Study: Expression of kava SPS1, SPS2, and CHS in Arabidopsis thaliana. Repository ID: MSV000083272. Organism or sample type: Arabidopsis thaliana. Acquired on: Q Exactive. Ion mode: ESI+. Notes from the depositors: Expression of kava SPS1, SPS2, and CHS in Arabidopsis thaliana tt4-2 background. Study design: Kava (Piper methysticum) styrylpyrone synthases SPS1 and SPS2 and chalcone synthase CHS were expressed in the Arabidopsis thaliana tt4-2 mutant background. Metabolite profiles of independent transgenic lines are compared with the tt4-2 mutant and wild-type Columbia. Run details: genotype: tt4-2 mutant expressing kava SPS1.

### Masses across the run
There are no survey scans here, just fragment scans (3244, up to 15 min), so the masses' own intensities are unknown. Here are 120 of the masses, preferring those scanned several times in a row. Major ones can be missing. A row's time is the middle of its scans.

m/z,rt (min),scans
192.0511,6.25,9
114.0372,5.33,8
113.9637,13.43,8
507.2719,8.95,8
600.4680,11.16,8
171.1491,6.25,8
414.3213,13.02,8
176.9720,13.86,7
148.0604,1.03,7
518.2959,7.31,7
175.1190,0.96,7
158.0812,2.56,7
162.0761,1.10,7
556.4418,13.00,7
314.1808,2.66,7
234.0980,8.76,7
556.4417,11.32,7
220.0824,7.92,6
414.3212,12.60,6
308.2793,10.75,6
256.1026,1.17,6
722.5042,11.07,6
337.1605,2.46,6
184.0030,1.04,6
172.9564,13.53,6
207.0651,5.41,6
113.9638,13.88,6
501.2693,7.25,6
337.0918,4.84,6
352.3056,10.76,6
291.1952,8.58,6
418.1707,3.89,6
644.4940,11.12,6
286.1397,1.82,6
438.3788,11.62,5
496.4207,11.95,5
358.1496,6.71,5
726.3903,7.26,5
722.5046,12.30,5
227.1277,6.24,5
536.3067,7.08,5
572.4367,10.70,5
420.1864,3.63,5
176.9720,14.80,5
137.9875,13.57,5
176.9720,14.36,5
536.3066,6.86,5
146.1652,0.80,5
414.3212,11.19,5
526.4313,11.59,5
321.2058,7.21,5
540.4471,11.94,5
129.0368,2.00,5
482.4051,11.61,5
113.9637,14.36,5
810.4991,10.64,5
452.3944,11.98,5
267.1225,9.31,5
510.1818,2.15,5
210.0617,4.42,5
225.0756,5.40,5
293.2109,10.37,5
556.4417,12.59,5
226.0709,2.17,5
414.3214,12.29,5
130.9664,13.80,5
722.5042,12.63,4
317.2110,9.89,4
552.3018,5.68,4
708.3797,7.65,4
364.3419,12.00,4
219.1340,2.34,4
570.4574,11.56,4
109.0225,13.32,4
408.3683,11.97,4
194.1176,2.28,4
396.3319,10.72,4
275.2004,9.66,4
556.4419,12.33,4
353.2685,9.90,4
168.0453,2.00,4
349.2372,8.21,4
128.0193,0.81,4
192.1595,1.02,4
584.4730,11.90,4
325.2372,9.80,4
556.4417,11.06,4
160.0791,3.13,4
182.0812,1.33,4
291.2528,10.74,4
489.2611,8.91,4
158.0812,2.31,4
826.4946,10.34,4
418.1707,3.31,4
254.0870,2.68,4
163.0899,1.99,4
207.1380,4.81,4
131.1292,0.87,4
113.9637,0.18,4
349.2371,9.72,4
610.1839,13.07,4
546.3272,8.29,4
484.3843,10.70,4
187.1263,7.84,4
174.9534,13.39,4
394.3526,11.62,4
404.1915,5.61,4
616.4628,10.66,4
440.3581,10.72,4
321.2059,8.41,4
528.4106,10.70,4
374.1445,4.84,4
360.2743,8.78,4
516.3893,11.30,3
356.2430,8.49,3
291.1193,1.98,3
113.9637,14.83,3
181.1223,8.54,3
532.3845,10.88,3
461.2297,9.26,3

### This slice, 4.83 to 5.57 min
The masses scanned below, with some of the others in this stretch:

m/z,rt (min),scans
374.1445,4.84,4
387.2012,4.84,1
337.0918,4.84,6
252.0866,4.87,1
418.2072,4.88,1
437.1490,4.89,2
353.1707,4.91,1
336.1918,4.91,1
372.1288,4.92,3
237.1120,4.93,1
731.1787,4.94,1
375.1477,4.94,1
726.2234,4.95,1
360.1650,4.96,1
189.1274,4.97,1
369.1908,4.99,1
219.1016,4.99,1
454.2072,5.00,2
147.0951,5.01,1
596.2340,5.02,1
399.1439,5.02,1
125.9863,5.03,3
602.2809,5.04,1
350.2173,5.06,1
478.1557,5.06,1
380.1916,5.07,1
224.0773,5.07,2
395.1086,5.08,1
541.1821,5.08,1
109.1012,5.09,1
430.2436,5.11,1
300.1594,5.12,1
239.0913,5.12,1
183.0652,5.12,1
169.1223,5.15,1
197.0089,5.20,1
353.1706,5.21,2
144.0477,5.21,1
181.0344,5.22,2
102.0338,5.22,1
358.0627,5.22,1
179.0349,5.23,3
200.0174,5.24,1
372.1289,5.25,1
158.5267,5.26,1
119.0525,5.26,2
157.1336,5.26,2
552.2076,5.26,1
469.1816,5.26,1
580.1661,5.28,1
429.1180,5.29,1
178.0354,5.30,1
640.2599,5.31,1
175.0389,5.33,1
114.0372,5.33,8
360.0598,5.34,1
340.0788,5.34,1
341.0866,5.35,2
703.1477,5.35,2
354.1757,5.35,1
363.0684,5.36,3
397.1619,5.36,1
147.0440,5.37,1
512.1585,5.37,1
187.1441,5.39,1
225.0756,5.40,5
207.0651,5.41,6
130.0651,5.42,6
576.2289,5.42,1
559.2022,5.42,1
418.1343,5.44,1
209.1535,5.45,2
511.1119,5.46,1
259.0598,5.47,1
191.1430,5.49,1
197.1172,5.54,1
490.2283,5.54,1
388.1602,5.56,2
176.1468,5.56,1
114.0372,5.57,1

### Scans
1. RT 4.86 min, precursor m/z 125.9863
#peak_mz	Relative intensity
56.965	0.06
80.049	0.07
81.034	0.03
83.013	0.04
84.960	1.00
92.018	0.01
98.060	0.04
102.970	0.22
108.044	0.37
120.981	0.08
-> Probably not a sample metabolite as such: calcium adduct ion, CaC3H4NO2+.

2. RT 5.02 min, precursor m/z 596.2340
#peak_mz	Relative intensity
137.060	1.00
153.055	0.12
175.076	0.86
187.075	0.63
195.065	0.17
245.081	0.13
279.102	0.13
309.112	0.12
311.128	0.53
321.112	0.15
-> C28H38NO13+; most likely C28H34O13 as [M+NH4]+. No structure assigned. Likely class: Lignan glycosides.

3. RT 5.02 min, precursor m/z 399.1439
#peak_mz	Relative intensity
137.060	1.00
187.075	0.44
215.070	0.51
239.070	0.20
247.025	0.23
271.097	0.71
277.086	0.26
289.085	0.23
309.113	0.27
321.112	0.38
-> Best ion formula, uncertain: C22H23O7+.

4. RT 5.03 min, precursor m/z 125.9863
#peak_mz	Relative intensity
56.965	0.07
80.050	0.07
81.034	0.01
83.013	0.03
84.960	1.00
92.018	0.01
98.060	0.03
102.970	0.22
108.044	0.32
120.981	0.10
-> Probably not a sample metabolite as such: calcium adduct ion, CaC3H4NO2+.

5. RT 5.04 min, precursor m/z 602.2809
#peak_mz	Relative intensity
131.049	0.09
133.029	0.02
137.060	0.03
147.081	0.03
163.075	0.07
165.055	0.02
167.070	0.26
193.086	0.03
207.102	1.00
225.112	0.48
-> C28H44NO13+; most likely C28H40O13 as [M+NH4]+. No structure assigned. Likely class: Lignan glycosides.

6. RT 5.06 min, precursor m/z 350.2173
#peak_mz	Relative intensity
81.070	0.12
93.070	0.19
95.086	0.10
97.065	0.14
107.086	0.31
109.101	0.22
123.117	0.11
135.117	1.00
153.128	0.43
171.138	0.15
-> C16H32NO7+; most likely C16H28O7 as [M+NH4]+. No structure assigned.

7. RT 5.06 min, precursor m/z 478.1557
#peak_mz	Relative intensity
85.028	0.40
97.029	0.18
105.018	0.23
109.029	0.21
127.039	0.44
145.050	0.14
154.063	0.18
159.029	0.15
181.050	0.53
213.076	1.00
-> C19H28NO13+; most likely C19H24O13 as [M+NH4]+. No structure assigned. Likely class: Tannins.
Structure candidates for C19H24O13 [M+NH4]+, most likely first:
COC(=O)c1cc(OC)c(OC2OC(COC(=O)CC(=O)O)C(O)C(O)C2O)c(OC)c1 (in silico) 0.19
none of these 0.81

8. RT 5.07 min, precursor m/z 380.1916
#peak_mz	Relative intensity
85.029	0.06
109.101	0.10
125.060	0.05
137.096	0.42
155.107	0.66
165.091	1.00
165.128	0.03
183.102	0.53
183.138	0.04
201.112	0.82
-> C16H30NO9+; most likely C16H26O9 as [M+NH4]+. No structure assigned.

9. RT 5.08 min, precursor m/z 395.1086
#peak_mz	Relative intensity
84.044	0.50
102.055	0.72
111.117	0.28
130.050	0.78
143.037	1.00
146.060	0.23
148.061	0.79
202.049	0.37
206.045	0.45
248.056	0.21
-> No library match. Formula candidates: C17H19N2O9+ 0.86. Top candidate: [M+H]+ of C17H18N2O9. Fragments with one fitting formula: 148.061 C5H10NO4+, 130.050 C5H8NO3+, 111.117 C8H15+, 102.055 C4H8NO2+, 84.044 C4H6NO+.

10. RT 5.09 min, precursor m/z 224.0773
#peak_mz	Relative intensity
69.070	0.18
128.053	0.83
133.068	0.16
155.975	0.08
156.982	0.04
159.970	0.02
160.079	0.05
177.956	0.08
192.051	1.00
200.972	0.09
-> C8H18NO2S2+; most likely C8H17NO2S2 as [M+H]+. No structure assigned.
Structure candidates for C8H17NO2S2 [M+H]+, most likely first:
COC(=S)NCCCCC[S+](C)[O-] (in silico) 0.19
none of these 0.81

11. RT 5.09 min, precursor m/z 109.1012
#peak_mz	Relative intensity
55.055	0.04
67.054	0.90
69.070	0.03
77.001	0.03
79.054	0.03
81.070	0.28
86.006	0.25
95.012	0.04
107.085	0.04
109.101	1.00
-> Best ion formula, uncertain: C8H13+.

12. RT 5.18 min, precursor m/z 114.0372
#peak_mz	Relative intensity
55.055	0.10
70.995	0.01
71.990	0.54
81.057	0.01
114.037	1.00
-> [M+H]+ of C5H7NS, probably 3-Butenyl isothiocyanate, C=CCCN=C=S.
Structure candidates for C5H7NS [M+H]+, most likely first:
3-Butenyl isothiocyanate, C=CCCN=C=S 0.79
none of these 0.21

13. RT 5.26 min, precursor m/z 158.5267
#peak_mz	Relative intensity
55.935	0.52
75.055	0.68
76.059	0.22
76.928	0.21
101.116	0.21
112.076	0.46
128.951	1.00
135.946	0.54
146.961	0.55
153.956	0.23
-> Reads as inorganic or metal-containing ion. A better scan would help confirm this.

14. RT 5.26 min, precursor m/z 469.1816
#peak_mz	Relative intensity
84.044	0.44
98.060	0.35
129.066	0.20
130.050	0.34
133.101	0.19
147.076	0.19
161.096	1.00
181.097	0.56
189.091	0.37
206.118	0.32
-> C21H29N2O10+; most likely C21H28N2O10 as [M+H]+. No structure assigned.

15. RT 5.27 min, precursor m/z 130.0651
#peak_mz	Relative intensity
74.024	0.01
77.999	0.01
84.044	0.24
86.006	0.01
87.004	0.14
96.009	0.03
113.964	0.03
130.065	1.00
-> Best ion formula, uncertain: C9H8N+.

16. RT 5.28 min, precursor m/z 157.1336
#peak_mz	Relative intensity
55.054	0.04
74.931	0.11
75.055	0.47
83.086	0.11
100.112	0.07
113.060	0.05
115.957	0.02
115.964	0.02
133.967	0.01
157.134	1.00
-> C8H17N2O+; most likely C8H16N2O as [M+H]+. No structure assigned.
Structure candidates for C8H16N2O [M+H]+, most likely first:
1-cyclohexyl-3-methylurea, CNC(=O)NC1CCCCC1 0.39
none of these 0.61

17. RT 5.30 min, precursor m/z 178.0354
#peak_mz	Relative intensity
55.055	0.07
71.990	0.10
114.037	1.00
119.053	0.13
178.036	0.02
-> sulforaphane, C[S+]([O-])CCCCN=C=S or a close isomer (C6H11NOS2, [M+H]+). Likely class: Sulfoxides.
Structure candidates for C6H11NOS2 [M+H]+, most likely first:
sulforaphane, C[S+]([O-])CCCCN=C=S 0.46
none of these 0.54

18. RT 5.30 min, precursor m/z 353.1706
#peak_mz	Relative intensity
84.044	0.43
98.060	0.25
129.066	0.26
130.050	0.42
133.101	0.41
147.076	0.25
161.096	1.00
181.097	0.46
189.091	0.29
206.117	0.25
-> C17H25N2O6+; most likely C17H24N2O6 as [M+H]+. No structure assigned. Likely class: Carboxylic acids and derivatives.

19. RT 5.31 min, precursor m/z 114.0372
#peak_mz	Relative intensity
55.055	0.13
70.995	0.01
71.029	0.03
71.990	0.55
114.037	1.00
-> The ion is C5H8NS+. Possibly formed in the source.

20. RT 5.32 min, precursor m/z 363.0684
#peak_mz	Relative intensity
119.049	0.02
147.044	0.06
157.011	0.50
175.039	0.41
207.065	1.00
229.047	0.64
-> [M+Na]+ of C15H16O9, probably Sinapoyl malate, COc1cc(C=CC(=O)OC(CC(=O)O)C(=O)O)cc(OC)c1O. Likely class: Cinnamic acids and derivatives.
Structure candidates for C15H16O9 [M+Na]+, most likely first:
Sinapoyl malate, COc1cc(C=CC(=O)OC(CC(=O)O)C(=O)O)cc(OC)c1O 0.83
none of these 0.17

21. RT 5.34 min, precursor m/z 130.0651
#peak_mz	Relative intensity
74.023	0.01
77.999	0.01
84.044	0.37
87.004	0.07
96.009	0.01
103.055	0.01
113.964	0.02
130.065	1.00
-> Best ion formula, uncertain: C9H8N+.

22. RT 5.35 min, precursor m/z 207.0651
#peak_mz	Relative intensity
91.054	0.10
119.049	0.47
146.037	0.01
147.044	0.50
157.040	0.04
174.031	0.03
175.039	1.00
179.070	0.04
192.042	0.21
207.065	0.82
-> The ion is C11H11O4+. Likely class: Cinnamic acids and derivatives.

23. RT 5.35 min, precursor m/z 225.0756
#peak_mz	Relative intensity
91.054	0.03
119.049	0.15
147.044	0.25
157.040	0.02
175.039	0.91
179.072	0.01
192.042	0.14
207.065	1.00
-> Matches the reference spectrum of Sinapic acid. Formula C11H12O5, ion [M+H]+, structure OC(=O)C=Cc1cc(OC)c(O)c(OC)c1. Regioisomers cannot be ruled out by MS2. Class: Cinnamic acids and derivatives.

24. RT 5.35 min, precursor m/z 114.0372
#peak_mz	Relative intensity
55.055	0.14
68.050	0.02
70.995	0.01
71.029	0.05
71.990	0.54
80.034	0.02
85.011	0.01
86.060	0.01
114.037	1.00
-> The ion is C5H8NS+. Likely class: Isothiocyanates. Possibly formed in the source.

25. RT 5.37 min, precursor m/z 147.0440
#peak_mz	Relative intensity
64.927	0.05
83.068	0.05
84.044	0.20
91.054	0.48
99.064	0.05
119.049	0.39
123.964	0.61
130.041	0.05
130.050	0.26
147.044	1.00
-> The ion is C9H7O2+. A better scan would help confirm this.

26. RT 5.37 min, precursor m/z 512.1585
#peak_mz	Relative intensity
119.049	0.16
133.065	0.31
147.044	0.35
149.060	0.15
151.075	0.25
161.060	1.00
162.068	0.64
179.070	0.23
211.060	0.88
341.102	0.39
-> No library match. No formula scored well. Fragments with one fitting formula: 151.075 C9H11O2+.

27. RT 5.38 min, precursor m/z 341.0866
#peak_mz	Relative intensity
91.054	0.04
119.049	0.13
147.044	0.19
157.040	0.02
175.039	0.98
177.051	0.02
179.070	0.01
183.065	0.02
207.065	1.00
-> Elutes with scan 20, and the two masses fit one molecule, C15H16O9, as [M+Na]+ there and [M+H]+ here. [M+H]+ of C15H16O9. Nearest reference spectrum Sinapoyl malate, C(CC(=O)O)(OC(=O)C=Cc1cc(OC)c(O)c(OC)c1)C(=O)O; the fit is partial, so an isomer is as likely. Compound class: Phenylpropanoids and polyketides / Cinnamic acids and derivatives.

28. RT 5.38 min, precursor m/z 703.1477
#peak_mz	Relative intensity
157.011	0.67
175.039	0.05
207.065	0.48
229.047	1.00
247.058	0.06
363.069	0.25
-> Elutes with scan 20, and the two masses fit one molecule, C15H16O9, as [M+Na]+ there and [2M+Na]+ here. The ion is then C30H32NaO18+.

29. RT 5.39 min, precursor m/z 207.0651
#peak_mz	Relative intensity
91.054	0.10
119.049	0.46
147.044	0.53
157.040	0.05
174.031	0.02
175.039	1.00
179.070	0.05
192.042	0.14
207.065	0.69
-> Comes out with scan 23, and the two masses fit one molecule, C11H12O5, as [M+H]+ there and [M+H-H2O]+ here. That would make the ion C11H11O4+.

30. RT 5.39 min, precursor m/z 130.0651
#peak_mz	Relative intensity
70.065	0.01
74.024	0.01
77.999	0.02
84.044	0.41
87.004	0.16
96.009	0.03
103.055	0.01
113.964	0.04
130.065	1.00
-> Best ion formula, uncertain: C9H8N+.

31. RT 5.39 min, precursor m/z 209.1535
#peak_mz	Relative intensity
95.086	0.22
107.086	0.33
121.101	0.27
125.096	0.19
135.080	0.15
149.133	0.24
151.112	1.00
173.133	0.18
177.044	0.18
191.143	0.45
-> C13H21O2+; most likely C13H20O2 as [M+H]+. No structure assigned.
Structure candidates for C13H20O2 [M+H]+, most likely first:
CC(=O)C=CC12OC1(C)CCCC2(C)C 0.11
3,3,5-trimethyl-4-[(E)-3-oxobut-1-enyl]cyclohexan-1-one, CC(=O)C=CC1C(C)CC(=O)CC1(C)C 0.06
none of these 0.83

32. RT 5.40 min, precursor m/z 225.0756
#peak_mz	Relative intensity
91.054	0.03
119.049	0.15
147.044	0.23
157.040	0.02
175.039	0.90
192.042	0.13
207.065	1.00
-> C11H12O5, seen as [M+H]+. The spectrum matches Sinapic acid, c1c(C=CC(=O)O)cc(OC)c(O)c1OC (MSI level 2). (Phenylpropanoids and polyketides / Cinnamic acids and derivatives)

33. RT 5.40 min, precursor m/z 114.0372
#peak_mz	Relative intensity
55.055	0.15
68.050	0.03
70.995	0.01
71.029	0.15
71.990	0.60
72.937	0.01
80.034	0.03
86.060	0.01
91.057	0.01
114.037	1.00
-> [M+H]+ of C5H7NS; best candidate, uncertain: 3-Butenyl isothiocyanate, C=CCCN=C=S. Likely class: Isothiocyanates.
Structure candidates for C5H7NS [M+H]+, most likely first:
3-Butenyl isothiocyanate, C=CCCN=C=S 0.63
1-isothiocyanato-2-methylprop-1-ene, CC(C)=CN=C=S 0.06
none of these 0.31

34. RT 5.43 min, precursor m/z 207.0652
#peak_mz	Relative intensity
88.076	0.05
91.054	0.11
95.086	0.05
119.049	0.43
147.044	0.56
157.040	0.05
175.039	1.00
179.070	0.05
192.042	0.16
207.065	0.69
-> Appears at about the same time as scan 23, and together they fit one molecule, C11H12O5, as [M+H]+ there and [M+H-H2O]+ here. That would make the ion C11H11O4+.

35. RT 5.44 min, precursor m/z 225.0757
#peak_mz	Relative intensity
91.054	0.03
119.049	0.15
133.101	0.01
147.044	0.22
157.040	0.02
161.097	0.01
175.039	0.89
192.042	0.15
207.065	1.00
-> Putatively Sinapic acid (C11H12O5, [M+H]+): COc1cc(C=CC(=O)O)cc(OC)c1O No standard was run, so an isomer is possible. (Phenylpropanoids and polyketides / Cinnamic acids and derivatives)

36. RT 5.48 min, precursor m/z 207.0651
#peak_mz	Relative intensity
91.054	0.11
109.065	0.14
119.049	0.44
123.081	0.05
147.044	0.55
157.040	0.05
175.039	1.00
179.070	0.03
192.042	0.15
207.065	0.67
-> Elutes with scan 23, and the two masses fit one molecule, C11H12O5, as [M+H]+ there and [M+H-H2O]+ here. So this ion is probably C11H11O4+.

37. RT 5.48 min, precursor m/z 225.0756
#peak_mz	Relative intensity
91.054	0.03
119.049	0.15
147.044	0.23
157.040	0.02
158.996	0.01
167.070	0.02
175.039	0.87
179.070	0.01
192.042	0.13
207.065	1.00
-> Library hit: Sinapic acid; C11H12O5; [M+H]+; COc1cc(C=CC(=O)O)cc(OC)c1O. Belongs to Cinnamic acids and derivatives.

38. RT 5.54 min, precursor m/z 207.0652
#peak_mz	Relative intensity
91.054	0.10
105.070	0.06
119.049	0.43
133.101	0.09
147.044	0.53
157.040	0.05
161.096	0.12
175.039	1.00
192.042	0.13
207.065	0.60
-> Elutes with scan 23, and the two masses fit one molecule, C11H12O5, as [M+H]+ there and [M+H-H2O]+ here. That would make the ion C11H11O4+.

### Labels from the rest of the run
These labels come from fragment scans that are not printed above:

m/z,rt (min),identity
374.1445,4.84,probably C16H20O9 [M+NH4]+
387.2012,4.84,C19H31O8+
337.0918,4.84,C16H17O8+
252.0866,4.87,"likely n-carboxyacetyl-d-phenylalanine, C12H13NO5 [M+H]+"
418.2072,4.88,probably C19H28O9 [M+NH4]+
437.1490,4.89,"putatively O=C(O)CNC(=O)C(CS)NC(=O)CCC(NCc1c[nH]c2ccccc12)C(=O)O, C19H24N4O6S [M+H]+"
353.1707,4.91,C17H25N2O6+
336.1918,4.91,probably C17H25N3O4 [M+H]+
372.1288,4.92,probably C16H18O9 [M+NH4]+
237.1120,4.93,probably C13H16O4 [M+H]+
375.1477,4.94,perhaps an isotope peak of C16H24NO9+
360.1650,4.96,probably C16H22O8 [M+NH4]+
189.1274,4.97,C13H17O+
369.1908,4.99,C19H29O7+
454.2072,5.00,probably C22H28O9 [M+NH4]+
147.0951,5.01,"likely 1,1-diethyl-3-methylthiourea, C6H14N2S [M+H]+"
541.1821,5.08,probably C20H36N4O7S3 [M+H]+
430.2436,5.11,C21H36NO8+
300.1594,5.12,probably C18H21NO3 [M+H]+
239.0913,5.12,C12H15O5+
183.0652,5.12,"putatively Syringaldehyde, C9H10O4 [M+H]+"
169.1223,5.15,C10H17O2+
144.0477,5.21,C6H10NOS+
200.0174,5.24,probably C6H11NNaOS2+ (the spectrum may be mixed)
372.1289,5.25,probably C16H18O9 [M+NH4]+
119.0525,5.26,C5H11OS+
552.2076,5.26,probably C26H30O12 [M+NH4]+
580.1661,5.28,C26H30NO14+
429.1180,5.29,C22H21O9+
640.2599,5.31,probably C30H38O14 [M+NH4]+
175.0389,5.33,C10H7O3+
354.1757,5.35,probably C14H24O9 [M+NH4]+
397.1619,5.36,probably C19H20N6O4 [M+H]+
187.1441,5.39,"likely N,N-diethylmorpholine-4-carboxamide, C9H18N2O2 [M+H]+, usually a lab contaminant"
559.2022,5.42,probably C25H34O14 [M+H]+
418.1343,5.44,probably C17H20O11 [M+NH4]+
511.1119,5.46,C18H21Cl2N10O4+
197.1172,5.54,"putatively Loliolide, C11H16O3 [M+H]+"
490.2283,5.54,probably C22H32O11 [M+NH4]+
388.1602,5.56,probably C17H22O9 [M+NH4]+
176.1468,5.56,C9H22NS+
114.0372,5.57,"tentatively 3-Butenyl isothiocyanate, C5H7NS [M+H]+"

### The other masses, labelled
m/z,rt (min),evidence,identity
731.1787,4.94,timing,probably [2M+Na]+ of the molecule that gives 372.1288 (C16H18O9)
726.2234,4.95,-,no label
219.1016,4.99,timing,probably [M+H-H2O]+ of the molecule that gives 237.1120 (C13H16O4)
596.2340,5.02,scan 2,probably C28H34O13 [M+NH4]+
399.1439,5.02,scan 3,tentatively C22H23O7+
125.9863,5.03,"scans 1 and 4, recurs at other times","probably a calcium adduct ion (perhaps background, or a peak's tail)"
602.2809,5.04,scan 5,probably C28H40O13 [M+NH4]+
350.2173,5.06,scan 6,probably C16H28O7 [M+NH4]+
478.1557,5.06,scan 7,probably C19H24O13 [M+NH4]+
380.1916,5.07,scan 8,probably C16H26O9 [M+NH4]+
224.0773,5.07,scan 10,probably C8H17NO2S2 [M+H]+
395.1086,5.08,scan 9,no label
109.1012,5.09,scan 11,tentatively C8H13+
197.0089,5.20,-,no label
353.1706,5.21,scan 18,probably C17H24N2O6 [M+H]+
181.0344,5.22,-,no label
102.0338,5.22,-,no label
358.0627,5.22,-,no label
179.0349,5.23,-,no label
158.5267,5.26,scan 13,probably an inorganic or metal-containing ion
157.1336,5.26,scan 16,probably C8H16N2O [M+H]+
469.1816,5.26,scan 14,probably C21H28N2O10 [M+H]+
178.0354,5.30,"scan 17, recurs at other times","sulforaphane or an isomer, C6H11NOS2 [M+H]+ (perhaps background, or a peak's tail)"
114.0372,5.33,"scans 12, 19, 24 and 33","likely 3-Butenyl isothiocyanate, C5H7NS [M+H]+"
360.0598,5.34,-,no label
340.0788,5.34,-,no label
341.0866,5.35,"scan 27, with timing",probably [M+H]+ of the molecule that gives 363.0684 (likely Sinapoyl malate)
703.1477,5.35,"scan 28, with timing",probably [2M+Na]+ of the molecule that gives 363.0684 (likely Sinapoyl malate)
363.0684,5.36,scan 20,"likely Sinapoyl malate, C15H16O9 [M+Na]+"
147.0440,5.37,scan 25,probably C9H7O2+
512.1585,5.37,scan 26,no label
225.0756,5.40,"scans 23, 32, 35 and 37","putatively Sinapic acid, C11H12O5 [M+H]+"
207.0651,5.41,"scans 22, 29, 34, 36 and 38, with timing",probably [M+H-H2O]+ of the molecule that gives 225.0756 (putatively Sinapic acid)
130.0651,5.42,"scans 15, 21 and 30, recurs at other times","tentatively C9H8N+ (perhaps background, or a peak's tail)"
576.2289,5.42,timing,probably [M+NH4]+ of the molecule that gives 559.2022 (C25H34O14)
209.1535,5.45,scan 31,probably C13H20O2 [M+H]+
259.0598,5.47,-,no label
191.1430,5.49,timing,probably [M+H-H2O]+ of the molecule that gives 209.1535 (C13H20O2)

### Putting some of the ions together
- At 4.92 min, 2 masses probably come from one molecule, C16H18O9: 372.1288 [M+NH4]+ and 731.1787 [2M+Na]+.
- At 4.93 min, 2 masses probably come from one molecule, C13H16O4: 237.1120 [M+H]+ and 219.1016 [M+H-H2O]+.
- At 5.36 min, 3 masses probably come from one molecule, likely Sinapoyl malate (C15H16O9): 363.0684 [M+Na]+, 341.0866 [M+H]+ and 703.1477 [2M+Na]+.
- At 5.40 min, 2 masses probably come from one molecule, putatively Sinapic acid (C11H12O5): 225.0756 [M+H]+ and 207.0651 [M+H-H2O]+.
- At 5.42 min, 2 masses probably come from one molecule, C25H34O14: 559.2022 [M+H]+ and 576.2289 [M+NH4]+.
- At 5.45 min, 2 masses probably come from one molecule, C13H20O2: 209.1535 [M+H]+ and 191.1430 [M+H-H2O]+.